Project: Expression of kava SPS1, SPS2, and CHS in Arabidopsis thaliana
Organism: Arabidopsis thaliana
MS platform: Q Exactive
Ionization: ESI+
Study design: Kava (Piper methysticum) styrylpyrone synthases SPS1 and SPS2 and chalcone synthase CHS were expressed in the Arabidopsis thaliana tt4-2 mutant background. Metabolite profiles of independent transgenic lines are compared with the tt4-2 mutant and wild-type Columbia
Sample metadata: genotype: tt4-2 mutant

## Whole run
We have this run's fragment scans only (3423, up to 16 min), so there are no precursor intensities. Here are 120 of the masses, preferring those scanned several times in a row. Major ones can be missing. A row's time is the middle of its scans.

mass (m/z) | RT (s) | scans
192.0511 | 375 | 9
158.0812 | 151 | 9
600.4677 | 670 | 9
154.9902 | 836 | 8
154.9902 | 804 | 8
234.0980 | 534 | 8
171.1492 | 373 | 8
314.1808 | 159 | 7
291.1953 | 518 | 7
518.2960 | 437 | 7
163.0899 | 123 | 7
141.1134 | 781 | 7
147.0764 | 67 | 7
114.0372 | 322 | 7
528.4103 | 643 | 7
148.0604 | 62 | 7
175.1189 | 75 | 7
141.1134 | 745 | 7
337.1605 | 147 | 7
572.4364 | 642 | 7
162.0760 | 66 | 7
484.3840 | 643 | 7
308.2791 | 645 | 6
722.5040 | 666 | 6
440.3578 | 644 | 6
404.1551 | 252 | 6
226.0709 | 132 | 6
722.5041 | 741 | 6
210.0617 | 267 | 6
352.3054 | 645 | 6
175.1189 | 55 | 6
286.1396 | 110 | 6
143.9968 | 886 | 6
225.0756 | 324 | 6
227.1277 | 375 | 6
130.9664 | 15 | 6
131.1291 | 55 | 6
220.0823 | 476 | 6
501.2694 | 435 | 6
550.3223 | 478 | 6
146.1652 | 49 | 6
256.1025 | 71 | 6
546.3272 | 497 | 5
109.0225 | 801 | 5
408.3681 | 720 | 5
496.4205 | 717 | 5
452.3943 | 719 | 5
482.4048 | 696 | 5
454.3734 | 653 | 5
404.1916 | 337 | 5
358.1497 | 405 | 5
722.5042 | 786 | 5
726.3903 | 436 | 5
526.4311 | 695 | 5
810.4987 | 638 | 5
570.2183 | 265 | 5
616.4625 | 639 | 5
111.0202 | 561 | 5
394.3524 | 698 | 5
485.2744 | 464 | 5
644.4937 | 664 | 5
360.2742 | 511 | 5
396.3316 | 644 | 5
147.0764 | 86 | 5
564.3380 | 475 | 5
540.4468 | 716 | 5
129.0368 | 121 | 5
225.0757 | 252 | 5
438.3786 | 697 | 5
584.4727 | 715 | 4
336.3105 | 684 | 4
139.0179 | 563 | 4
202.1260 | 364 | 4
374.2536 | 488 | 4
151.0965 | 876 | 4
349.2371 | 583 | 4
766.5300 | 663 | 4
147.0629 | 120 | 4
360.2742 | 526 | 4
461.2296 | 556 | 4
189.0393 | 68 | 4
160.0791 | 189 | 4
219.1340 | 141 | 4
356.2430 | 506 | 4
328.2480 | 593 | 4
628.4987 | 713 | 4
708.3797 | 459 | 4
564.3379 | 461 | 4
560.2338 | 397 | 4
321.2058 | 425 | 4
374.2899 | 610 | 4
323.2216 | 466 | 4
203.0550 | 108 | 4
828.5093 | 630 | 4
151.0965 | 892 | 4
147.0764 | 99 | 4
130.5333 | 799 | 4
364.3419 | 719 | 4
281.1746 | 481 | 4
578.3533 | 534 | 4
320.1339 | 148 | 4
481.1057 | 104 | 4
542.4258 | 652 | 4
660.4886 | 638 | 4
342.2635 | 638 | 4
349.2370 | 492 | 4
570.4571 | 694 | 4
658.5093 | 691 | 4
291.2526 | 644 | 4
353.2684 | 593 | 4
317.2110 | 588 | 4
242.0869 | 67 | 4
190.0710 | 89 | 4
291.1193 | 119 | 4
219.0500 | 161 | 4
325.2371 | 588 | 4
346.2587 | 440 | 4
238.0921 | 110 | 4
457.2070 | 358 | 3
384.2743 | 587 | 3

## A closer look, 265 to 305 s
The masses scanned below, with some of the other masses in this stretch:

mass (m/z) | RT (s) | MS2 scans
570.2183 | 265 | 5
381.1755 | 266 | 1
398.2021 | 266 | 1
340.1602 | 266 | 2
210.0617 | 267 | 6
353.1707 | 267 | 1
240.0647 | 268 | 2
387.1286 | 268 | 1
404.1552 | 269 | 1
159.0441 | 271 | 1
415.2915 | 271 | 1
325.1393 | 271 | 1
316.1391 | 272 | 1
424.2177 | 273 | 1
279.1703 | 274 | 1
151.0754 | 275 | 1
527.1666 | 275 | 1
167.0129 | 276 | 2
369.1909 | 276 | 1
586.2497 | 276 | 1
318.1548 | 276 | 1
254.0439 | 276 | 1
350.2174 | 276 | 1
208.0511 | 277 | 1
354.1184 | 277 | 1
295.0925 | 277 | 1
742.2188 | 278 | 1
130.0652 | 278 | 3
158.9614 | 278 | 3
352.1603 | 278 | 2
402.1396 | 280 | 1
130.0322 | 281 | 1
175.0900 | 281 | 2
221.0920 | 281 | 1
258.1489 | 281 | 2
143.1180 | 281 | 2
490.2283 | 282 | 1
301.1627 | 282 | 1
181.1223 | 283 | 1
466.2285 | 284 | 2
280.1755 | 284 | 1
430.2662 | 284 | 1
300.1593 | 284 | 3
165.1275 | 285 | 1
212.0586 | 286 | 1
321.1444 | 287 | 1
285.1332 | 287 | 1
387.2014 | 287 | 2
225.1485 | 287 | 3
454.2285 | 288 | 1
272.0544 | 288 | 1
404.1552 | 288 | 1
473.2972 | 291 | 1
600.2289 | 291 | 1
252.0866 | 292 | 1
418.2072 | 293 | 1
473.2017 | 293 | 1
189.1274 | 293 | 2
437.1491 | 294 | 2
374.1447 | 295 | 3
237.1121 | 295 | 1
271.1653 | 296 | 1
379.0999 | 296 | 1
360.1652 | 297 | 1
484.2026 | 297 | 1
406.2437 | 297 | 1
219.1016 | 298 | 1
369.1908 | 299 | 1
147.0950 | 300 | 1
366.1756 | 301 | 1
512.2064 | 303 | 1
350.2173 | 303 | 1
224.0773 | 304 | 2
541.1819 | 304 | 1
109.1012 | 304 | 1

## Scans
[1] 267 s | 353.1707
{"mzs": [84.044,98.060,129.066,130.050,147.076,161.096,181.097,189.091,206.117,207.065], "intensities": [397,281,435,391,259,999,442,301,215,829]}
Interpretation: C17H25N2O6+; most likely C17H24N2O6 as [M+H]+. No structure assigned. Likely class: Carboxylic acids and derivatives.
Peak formulas, by exact mass:
- m/z 84.044 C4H6NO+
- m/z 98.060 C5H8NO+
- m/z 129.066 C5H9N2O2+
- m/z 130.050 C5H8NO3+
- m/z 147.076 C5H11N2O3+
- m/z 161.096 C11H13O+ (C6H12N2O5 lost)
- m/z 181.097 C9H13N2O2+ (C8H12O4 lost)
- m/z 189.091 C12H13O2+ (C5H12N2O4 lost)
- m/z 206.117 C12H16NO2+ (C5H9NO4 lost)
- m/z 207.065 C11H11O4+ (C6H14N2O2 lost)

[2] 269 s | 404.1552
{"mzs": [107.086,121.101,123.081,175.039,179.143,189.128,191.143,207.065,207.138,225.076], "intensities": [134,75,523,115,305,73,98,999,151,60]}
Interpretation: Likely Sinapoylhexoside, COc1cc(C=CC(=O)OC2OC(CO)C(O)C(O)C2O)cc(OC)c1O or a close isomer (C17H22O10, [M+NH4]+). Likely class: Cinnamic acids and derivatives.
Peak formulas, by exact mass:
- m/z 107.086 C8H11+
- m/z 121.101 C9H13+
- m/z 123.081 C8H11O+
- m/z 175.039 C10H7O3+
- m/z 179.143 C12H19O+
- m/z 189.128 C13H17O+
- m/z 191.143 C13H19O+
- m/z 207.065 C11H11O4+ (C6H15NO6 lost)
- m/z 207.138 C13H19O2+ (C4H7NO8 lost)
- m/z 225.076 C11H13O5+ (C6H13NO5 lost)
Chance of each structure for C17H22O10 [M+NH4]+:
- 12% Sinapoylhexoside, COc1cc(C=CC(=O)OC2OC(CO)C(O)C(O)C2O)cc(OC)c1O
- 6% COc1cc(C=CC(=O)OC2C(O)C(O)OC(CO)C2O)cc(OC)c1O
- 4% COc1cc(C=CC(=O)OCC2OC(O)C(O)C(O)C2O)cc(OC)c1O
- 4% COc1cc(C=CC(=O)OC2C(CO)OC(O)C(O)C2O)cc(OC)c1O
- 4% Sinapic acid O-glucoside, COc1cc(C=CC(=O)O)cc(OC)c1OC1OC(CO)C(O)C(O)C1O
- 70% other

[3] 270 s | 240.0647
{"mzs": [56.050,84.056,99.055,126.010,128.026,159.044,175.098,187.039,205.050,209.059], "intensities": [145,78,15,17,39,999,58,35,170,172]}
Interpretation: [M+H]+ of C9H10ClN5O; best candidate, uncertain: Imidacloprid-nitrosoimine, O=NNC1=NCCN1Cc1ccc(Cl)nc1. Likely class: Pyridines and derivatives.
Peak formulas, by exact mass:
- m/z 56.050 C3H6N+ (C6H5ClN4O lost)
- m/z 84.056 C3H6N3+ (C6H5ClN2O lost)
- m/z 159.044 C5H8ClN4+ (C4H3NO lost)
- m/z 175.098 C9H11N4+ (ClNO lost)
Chance of each structure for C9H10ClN5O [M+H]+:
- 64% Imidacloprid-nitrosoimine, O=NNC1=NCCN1Cc1ccc(Cl)nc1
- 36% other

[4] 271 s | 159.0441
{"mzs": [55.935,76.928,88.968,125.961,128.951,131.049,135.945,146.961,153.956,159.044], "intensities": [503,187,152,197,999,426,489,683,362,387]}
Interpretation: Tentative composition C10H7O2+. The call may need more than this one scan. Much of the strong signal is not assigned to this ion.

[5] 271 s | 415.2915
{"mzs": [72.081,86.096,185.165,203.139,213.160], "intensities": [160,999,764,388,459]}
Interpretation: C20H39N4O5+; most likely C20H38N4O5 as [M+H]+. No structure assigned. Likely class: Polypeptides.
Peak formulas, by exact mass:
- m/z 72.081 C4H10N+
- m/z 86.096 C5H12N+
- m/z 185.165 C10H21N2O+
- m/z 203.139 C9H19N2O3+
- m/z 213.160 C11H21N2O2+

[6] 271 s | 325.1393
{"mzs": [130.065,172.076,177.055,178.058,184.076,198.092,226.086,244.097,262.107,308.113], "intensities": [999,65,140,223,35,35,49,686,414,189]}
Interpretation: C15H21N2O6+; most likely C15H17NO6 as [M+NH4]+. No structure assigned.
Peak formulas, by exact mass:
- m/z 130.065 C9H8N+ (C6H13NO6 lost)
- m/z 172.076 C11H10NO+ (C4H11NO5 lost)
- m/z 177.055 C10H9O3+ (C5H12N2O3 lost)
- m/z 226.086 C14H12NO2+
- m/z 244.097 C14H14NO3+
- m/z 262.107 C14H16NO4+ (CH5NO2 lost)
- m/z 308.113 C15H18NO6+ (NH3 lost)

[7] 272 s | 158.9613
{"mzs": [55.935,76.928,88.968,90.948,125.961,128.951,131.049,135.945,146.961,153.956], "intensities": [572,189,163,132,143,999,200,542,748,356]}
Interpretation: Likely salt cluster ion.

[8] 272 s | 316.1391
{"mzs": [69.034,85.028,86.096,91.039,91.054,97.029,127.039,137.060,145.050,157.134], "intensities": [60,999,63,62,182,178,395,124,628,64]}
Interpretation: C14H22NO7+; most likely C14H18O7 as [M+NH4]+. No structure assigned. Likely class: Organooxygen compounds.
Peak formulas, by exact mass:
- m/z 69.034 C4H5O+
- m/z 85.028 C4H5O2+
- m/z 91.039 C3H7O3+
- m/z 91.054 C7H7+
- m/z 97.029 C5H5O2+
- m/z 127.039 C6H7O3+ (C8H15NO4 lost)
- m/z 137.060 C8H9O2+ (C6H13NO5 lost)
- m/z 145.050 C6H9O4+ (C8H13NO3 lost)
Chance of each structure for C14H18O7 [M+NH4]+:
- 18% O=C(Cc1ccccc1)OC1OC(CO)C(O)C(O)C1O (in silico)
- 6% O=C(Cc1ccccc1)OC1OC(C(O)CO)C(O)C1O
- 76% other

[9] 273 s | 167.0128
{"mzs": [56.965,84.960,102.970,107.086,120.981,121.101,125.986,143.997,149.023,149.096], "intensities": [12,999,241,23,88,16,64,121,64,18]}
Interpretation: Likely inorganic or metal-containing ion.

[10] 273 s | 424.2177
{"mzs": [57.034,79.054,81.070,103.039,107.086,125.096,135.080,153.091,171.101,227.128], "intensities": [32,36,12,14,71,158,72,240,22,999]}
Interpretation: C18H34NO10+; most likely C18H30O10 as [M+NH4]+. No structure assigned.
Peak formulas, by exact mass:
- m/z 107.086 C8H11+
- m/z 125.096 C8H13O+
- m/z 135.080 C9H11O+
- m/z 153.091 C9H13O2+
- m/z 227.128 C12H19O4+ (C6H15NO6 lost)

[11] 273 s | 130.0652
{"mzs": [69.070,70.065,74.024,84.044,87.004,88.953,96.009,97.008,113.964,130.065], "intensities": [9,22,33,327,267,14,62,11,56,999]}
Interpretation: Ion formula C9H8N+; adduct and structure open. Possibly formed in the source.

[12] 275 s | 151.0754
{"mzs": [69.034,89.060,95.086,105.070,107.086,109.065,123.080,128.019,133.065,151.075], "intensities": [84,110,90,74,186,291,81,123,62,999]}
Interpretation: Ion formula C9H11O2+; adduct and structure open.
Peak formulas, by exact mass:
- m/z 69.034 C4H5O+ (C5H6O lost)
- m/z 95.086 C7H11+ (C2O2 lost)
- m/z 105.070 C8H9+ (CH2O2 lost)
- m/z 107.086 C8H11+ (CO2 lost)
- m/z 109.065 C7H9O+ (C2H2O lost)
- m/z 123.080 C8H11O+ (CO lost)
- m/z 133.065 C9H9O+ (H2O lost)
- m/z 151.075 C9H11O2+ precursor

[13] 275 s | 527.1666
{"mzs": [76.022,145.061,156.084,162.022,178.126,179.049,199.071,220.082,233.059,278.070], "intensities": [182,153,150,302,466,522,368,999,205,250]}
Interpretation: Small ions: 145.061 C5H9N2O3+. Formula: undetermined. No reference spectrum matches.

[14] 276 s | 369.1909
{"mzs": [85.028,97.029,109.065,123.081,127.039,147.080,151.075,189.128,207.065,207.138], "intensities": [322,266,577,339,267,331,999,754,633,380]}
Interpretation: Ion formula C19H29O7+; adduct and structure open.
Peak formulas, by exact mass:
- m/z 85.028 C4H5O2+
- m/z 97.029 C5H5O2+
- m/z 109.065 C7H9O+
- m/z 123.081 C8H11O+
- m/z 127.039 C6H7O3+
- m/z 147.080 C10H11O+
- m/z 151.075 C9H11O2+
- m/z 189.128 C13H17O+ (C6H12O6 lost)
- m/z 207.065 C11H11O4+ (C8H18O3 lost)
- m/z 207.138 C13H19O2+ (C6H10O5 lost)

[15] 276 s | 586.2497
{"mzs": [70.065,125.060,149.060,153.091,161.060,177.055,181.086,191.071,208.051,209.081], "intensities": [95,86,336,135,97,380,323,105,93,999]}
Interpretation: Ion formula C27H40NO13+; adduct and structure open.
Peak formulas, by exact mass:
- m/z 125.060 C7H9O2+
- m/z 149.060 C9H9O2+
- m/z 153.091 C9H13O2+
- m/z 161.060 C10H9O2+
- m/z 177.055 C10H9O3+
- m/z 181.086 C10H13O3+
- m/z 191.071 C11H11O3+
- m/z 209.081 C11H13O4+

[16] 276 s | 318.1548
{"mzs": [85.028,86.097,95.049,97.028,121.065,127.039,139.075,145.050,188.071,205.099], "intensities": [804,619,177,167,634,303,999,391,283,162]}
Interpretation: Ion formula C14H24NO7+; adduct and structure open.
Peak formulas, by exact mass:
- m/z 85.028 C4H5O2+
- m/z 95.049 C6H7O+
- m/z 97.028 C5H5O2+
- m/z 121.065 C8H9O+ (C6H15NO6 lost)
- m/z 127.039 C6H7O3+ (C8H17NO4 lost)
- m/z 139.075 C8H11O2+ (C6H13NO5 lost)
- m/z 145.050 C6H9O4+ (C8H15NO3 lost)
- m/z 188.071 C11H10NO2+

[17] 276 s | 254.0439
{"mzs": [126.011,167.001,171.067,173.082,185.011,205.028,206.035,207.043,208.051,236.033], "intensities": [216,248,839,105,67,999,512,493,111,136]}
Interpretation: Level 2: Imidacloprid-olefin | C9H8ClN5O2 | [M+H]+ | O=[N+]([O-])Nc1nccn1Cc1ccc(Cl)nc1.
Peak formulas, by exact mass:
- m/z 126.011 C6H5ClN+ from *Cc1ccc(Cl)nc1
- m/z 171.067 C9H7N4+ (H2ClNO2 lost)
- m/z 173.082 C9H9N4+ (ClNO2 lost)
- m/z 236.033 C9H7ClN5O+ (H2O lost)

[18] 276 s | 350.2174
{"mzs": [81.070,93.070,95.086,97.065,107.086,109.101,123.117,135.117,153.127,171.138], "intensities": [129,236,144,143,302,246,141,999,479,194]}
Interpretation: C16H32NO7+; most likely C16H28O7 as [M+NH4]+. No structure assigned.
Peak formulas, by exact mass:
- m/z 81.070 C6H9+
- m/z 93.070 C7H9+
- m/z 95.086 C7H11+
- m/z 97.065 C6H9O+
- m/z 107.086 C8H11+
- m/z 109.101 C8H13+
- m/z 123.117 C9H15+
- m/z 135.117 C10H15+
- m/z 153.127 C10H17O+ (C6H15NO6 lost)
- m/z 171.138 C10H19O2+ (C6H13NO5 lost)

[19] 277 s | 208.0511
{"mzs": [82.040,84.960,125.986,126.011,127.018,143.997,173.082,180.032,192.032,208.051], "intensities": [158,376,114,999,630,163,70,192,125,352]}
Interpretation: Small ions: 173.082 C9H9N4+, 82.040 C3H4N3+. Formula: undetermined. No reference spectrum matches.

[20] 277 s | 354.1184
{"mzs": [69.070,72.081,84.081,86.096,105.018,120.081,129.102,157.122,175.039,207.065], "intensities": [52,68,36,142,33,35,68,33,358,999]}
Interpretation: C16H20NO8+; most likely C16H19NO8 as [M+H]+. No structure assigned.
Peak formulas, by exact mass:
- m/z 69.070 C5H9+
- m/z 72.081 C4H10N+
- m/z 86.096 C5H12N+
- m/z 175.039 C10H7O3+ (C6H13NO5 lost)
- m/z 207.065 C11H11O4+ (C5H9NO4 lost)
Chance of each structure for C16H19NO8 [M+H]+:
- 21% COc1cc(C=CC(=O)NC(CCC(=O)O)C(=O)O)cc(OC)c1O (in silico)
- 79% other

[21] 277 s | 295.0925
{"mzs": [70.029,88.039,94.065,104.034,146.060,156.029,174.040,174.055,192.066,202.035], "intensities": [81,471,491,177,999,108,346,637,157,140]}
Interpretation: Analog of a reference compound (CC(=O)NC(CC(=O)c1ccccc1N)C(=O)O); mass difference +43.9898, +CO2. Ion C13H15N2O6+, neutral C13H14N2O6. Suggests a carboxyl group added.
Peak formulas, by exact mass:
- m/z 70.029 C3H4NO+
- m/z 88.039 C3H6NO2+
- m/z 94.065 C6H8N+
- m/z 104.034 C3H6NO3+ (C10H9NO3 lost)
- m/z 146.060 C9H8NO+ (C4H7NO5 lost)
- m/z 174.040 C6H8NO5+ (C7H7NO lost)
- m/z 174.055 C10H8NO2+ (C3H7NO4 lost)
- m/z 192.066 C10H10NO3+ (C3H5NO3 lost)
- m/z 202.035 C7H8NO6+ (C6H7N lost)

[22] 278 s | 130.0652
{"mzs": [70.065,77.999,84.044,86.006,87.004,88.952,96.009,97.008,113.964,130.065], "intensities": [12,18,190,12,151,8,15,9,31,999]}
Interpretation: Ion formula C9H8N+; adduct and structure open. Possibly formed in the source.

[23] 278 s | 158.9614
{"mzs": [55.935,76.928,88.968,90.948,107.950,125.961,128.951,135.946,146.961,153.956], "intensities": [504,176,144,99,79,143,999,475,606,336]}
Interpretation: Likely salt cluster ion.

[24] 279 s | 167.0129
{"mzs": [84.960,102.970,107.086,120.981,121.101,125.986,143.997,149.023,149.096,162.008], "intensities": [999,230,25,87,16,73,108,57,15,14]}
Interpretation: Likely inorganic or metal-containing ion.

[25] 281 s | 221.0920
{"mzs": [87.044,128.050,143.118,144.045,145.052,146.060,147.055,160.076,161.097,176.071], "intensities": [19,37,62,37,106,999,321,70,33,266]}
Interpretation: [M+H]+ of C11H12N2O3; best candidate, uncertain: 2-(1-methoxy-2-oxo-3H-indol-3-yl)acetamide, CON1C(=O)C(CC(N)=O)c2ccccc21.
Peak formulas, by exact mass:
- m/z 145.052 C9H7NO+•
- m/z 146.060 C9H8NO+ (C2H5NO2 lost)
- m/z 147.055 C8H7N2O+ (C3H6O2 lost)
- m/z 160.076 C10H10NO+ (CH3NO2 lost)
- m/z 176.071 C10H10NO2+ (CH3NO lost)
Chance of each structure for C11H12N2O3 [M+H]+:
- 56% 2-(1-methoxy-2-oxo-3H-indol-3-yl)acetamide, CON1C(=O)C(CC(N)=O)c2ccccc21
- 44% other

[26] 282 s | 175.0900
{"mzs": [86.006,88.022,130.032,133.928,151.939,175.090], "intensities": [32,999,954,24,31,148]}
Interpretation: [M+H]+ of C7H14N2OS; best candidate, uncertain: N,N-dimethylmorpholine-4-carbothioamide, CN(C)C(=S)N1CCOCC1.
Peak formulas, by exact mass:
- m/z 88.022 C3H6NS+ (C4H9NO lost)
- m/z 130.032 C5H8NOS+ (C2H7N lost)
- m/z 175.090 C7H15N2OS+ precursor
Chance of each structure for C7H14N2OS [M+H]+:
- 59% N,N-dimethylmorpholine-4-carbothioamide, CN(C)C(=S)N1CCOCC1
- 41% other

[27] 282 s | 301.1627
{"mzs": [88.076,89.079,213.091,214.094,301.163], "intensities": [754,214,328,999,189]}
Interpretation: Ion formula C18H22NO3+; adduct and structure open. The selected precursor is its M+1 isotope peak.

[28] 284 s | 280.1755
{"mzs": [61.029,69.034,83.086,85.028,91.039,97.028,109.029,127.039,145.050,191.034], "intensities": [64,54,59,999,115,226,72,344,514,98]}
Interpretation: [M+NH4]+ of C12H22O6; a weak lead is CCC=CCCOC1OC(CO)C(O)C(O)C1O or something close to it.
Peak formulas, by exact mass:
- m/z 61.029 C2H5O2+
- m/z 69.034 C4H5O+
- m/z 83.086 C6H11+ (C6H15NO6 lost)
- m/z 85.028 C4H5O2+
- m/z 91.039 C3H7O3+ (C9H19NO3 lost)
- m/z 97.028 C5H5O2+
- m/z 109.029 C6H5O2+
- m/z 127.039 C6H7O3+
- m/z 145.050 C6H9O4+

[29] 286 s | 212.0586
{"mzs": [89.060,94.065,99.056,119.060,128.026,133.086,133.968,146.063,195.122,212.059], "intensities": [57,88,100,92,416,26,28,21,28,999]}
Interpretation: Small ions: 133.086 C6H13O3+, 119.060 C7H7N2+, 99.056 C4H7N2O+, 94.065 C6H8N+, 89.060 C4H9O2+. Ranked ion formulas (unconfirmed): C9H11ClN3O+ 0.38. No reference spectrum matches.

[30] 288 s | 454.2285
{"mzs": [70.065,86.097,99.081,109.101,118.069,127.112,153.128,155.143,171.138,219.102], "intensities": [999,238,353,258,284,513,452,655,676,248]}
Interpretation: Small ions: 171.138 C10H19O2+, 155.143 C10H19O+, 153.128 C10H17O+, 127.112 C8H15O+, 109.101 C8H13+, 99.081 C6H11O+, 86.097 C5H12N+, 70.065 C4H8N+. Often a marker: 86.097 (leucine or isoleucine immonium), 70.065 (proline immonium); isomers are possible. Formula: undetermined. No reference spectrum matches.

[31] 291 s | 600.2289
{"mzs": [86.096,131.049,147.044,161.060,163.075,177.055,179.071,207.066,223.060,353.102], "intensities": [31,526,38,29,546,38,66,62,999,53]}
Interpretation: C27H38NO14+; most likely C27H34O14 as [M+NH4]+. No structure assigned.
Peak formulas, by exact mass:
- m/z 131.049 C9H7O+
- m/z 163.075 C10H11O2+
- m/z 179.071 C10H11O3+
- m/z 207.066 C11H11O4+
- m/z 223.060 C11H11O5+

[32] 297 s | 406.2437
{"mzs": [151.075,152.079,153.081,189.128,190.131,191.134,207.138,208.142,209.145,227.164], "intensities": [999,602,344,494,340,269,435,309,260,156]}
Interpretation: Tentative composition C19H36NO8+.
Peak formulas, by exact mass:
- m/z 151.075 C9H11O2+
- m/z 189.128 C13H17O+
- m/z 207.138 C13H19O2+
- m/z 227.164 C13H23O3+ (C6H13NO5 lost)

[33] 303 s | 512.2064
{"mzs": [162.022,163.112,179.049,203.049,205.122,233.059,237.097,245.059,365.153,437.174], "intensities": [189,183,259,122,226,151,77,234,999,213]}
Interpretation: C23H34N3O8S+; most likely C23H33N3O8S as [M+H]+. No structure assigned. Likely class: Carboxylic acids and derivatives.
Peak formulas, by exact mass:
- m/z 162.022 C5H8NO3S+
- m/z 163.112 C11H15O+
- m/z 205.122 C13H17O2+
- m/z 233.059 C8H13N2O4S+
- m/z 237.097 C9H17O7+
- m/z 245.059 C9H13N2O4S+
- m/z 365.153 C18H25N2O4S+ (C5H9NO4 lost)
- m/z 437.174 C21H29N2O6S+ (C2H5NO2 lost)
Chance of each structure for C23H33N3O8S [M+H]+:
- 15% CCCC(SCC(NC(=O)CCC(N)C(=O)O)C(=O)NCC(=O)O)C1(C)OC(=O)C2=C1CCC=C2
- 5% CC(C)(C)c1ccc(C(CC(=O)O)SCC(NC(=O)CCC(N)C(=O)O)C(=O)NCC(=O)O)cc1 (in silico)
- 80% other

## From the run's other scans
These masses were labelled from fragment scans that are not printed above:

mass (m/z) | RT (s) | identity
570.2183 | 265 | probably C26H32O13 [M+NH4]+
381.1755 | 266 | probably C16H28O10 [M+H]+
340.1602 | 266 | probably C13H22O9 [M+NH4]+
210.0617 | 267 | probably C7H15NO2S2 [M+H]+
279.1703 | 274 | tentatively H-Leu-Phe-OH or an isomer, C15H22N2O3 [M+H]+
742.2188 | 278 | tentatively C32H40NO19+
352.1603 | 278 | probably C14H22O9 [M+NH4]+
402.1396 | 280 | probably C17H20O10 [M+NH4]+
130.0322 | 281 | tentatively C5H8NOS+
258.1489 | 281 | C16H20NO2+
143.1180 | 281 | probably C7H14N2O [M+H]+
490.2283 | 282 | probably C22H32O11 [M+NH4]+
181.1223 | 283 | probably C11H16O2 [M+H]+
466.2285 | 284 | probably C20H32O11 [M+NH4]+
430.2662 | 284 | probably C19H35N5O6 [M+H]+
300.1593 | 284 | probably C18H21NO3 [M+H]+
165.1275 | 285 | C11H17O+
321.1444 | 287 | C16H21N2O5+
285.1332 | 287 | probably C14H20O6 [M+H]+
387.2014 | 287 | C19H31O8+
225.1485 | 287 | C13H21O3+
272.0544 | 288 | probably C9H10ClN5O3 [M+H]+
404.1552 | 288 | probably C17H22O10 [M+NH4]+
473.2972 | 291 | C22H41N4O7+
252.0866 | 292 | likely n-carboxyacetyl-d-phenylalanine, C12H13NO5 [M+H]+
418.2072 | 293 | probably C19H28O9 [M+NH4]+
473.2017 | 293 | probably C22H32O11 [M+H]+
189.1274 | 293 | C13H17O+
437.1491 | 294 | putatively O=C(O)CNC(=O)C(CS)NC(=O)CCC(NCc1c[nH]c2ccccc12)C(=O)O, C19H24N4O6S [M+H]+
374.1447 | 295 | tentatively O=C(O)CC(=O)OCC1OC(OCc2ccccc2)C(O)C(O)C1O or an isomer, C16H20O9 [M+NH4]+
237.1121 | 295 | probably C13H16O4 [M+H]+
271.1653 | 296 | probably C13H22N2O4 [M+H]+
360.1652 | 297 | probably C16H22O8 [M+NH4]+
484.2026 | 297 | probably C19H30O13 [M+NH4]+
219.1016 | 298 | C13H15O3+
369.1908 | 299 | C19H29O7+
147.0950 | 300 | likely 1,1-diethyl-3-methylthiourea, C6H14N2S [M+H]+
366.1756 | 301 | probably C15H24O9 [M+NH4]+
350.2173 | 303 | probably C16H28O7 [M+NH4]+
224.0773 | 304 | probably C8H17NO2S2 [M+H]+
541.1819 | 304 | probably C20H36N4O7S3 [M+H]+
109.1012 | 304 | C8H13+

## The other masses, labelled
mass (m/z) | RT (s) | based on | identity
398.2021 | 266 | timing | probably [M+NH4]+ of the molecule that gives 381.1755 (C16H28O10)
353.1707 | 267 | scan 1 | probably C17H24N2O6 [M+H]+
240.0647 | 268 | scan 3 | tentatively Imidacloprid-nitrosoimine, C9H10ClN5O [M+H]+
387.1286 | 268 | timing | probably [M+H]+ of the molecule that gives 404.1552 (likely Sinapoylhexoside or an isomer)
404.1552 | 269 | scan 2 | likely Sinapoylhexoside or an isomer, C17H22O10 [M+NH4]+
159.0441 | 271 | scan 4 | tentatively C10H7O2+ (the spectrum may be mixed)
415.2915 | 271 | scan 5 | probably C20H38N4O5 [M+H]+
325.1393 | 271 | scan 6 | probably C15H17NO6 [M+NH4]+
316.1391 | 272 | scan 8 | probably C14H18O7 [M+NH4]+
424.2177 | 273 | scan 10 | probably C18H30O10 [M+NH4]+
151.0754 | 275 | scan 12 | C9H11O2+
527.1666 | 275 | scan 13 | no label
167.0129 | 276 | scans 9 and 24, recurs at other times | probably an inorganic or metal-containing ion (perhaps background, or a peak's tail)
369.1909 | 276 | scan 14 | C19H29O7+
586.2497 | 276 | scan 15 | C27H40NO13+
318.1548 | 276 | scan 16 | C14H24NO7+
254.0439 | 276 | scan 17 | putatively Imidacloprid-olefin, C9H8ClN5O2 [M+H]+
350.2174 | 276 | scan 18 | probably C16H28O7 [M+NH4]+
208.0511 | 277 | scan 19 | no label
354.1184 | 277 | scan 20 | probably C16H19NO8 [M+H]+
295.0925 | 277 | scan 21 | C13H15N2O6+
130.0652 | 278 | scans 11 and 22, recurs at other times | probably C9H8N+ (perhaps background, or a peak's tail)
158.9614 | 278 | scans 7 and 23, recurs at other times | probably a salt cluster ion (perhaps background, or a peak's tail)
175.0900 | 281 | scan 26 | tentatively N,N-dimethylmorpholine-4-carbothioamide, C7H14N2OS [M+H]+
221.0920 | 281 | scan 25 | tentatively 2-(1-methoxy-2-oxo-3H-indol-3-yl)acetamide, C11H12N2O3 [M+H]+
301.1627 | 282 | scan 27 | perhaps an isotope peak of C18H22NO3+
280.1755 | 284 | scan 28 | tentatively CCC=CCCOC1OC(CO)C(O)C(O)C1O or an isomer, C12H22O6 [M+NH4]+
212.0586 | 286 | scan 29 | no label
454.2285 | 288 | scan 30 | no label
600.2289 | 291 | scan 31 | probably C27H34O14 [M+NH4]+
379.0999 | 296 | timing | probably [M+Na]+ of the molecule that gives 374.1447 (tentatively O=C(O)CC(=O)OCC1OC(OCc2ccccc2)C(O)C(O)C1O or an isomer)
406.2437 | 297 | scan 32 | tentatively C19H36NO8+
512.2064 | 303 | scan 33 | probably C23H33N3O8S [M+H]+

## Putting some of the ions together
- At 266 s, 2 masses probably come from one molecule, C16H28O10: 381.1755 [M+H]+ and 398.2021 [M+NH4]+.
- At 269 s, 2 masses probably come from one molecule, likely Sinapoylhexoside or an isomer (C17H22O10): 404.1552 [M+NH4]+ and 387.1286 [M+H]+.
- At 295 s, 2 masses probably come from one molecule, tentatively O=C(O)CC(=O)OCC1OC(OCc2ccccc2)C(O)C(O)C1O or an isomer (C16H20O9): 374.1447 [M+NH4]+ and 379.0999 [M+Na]+.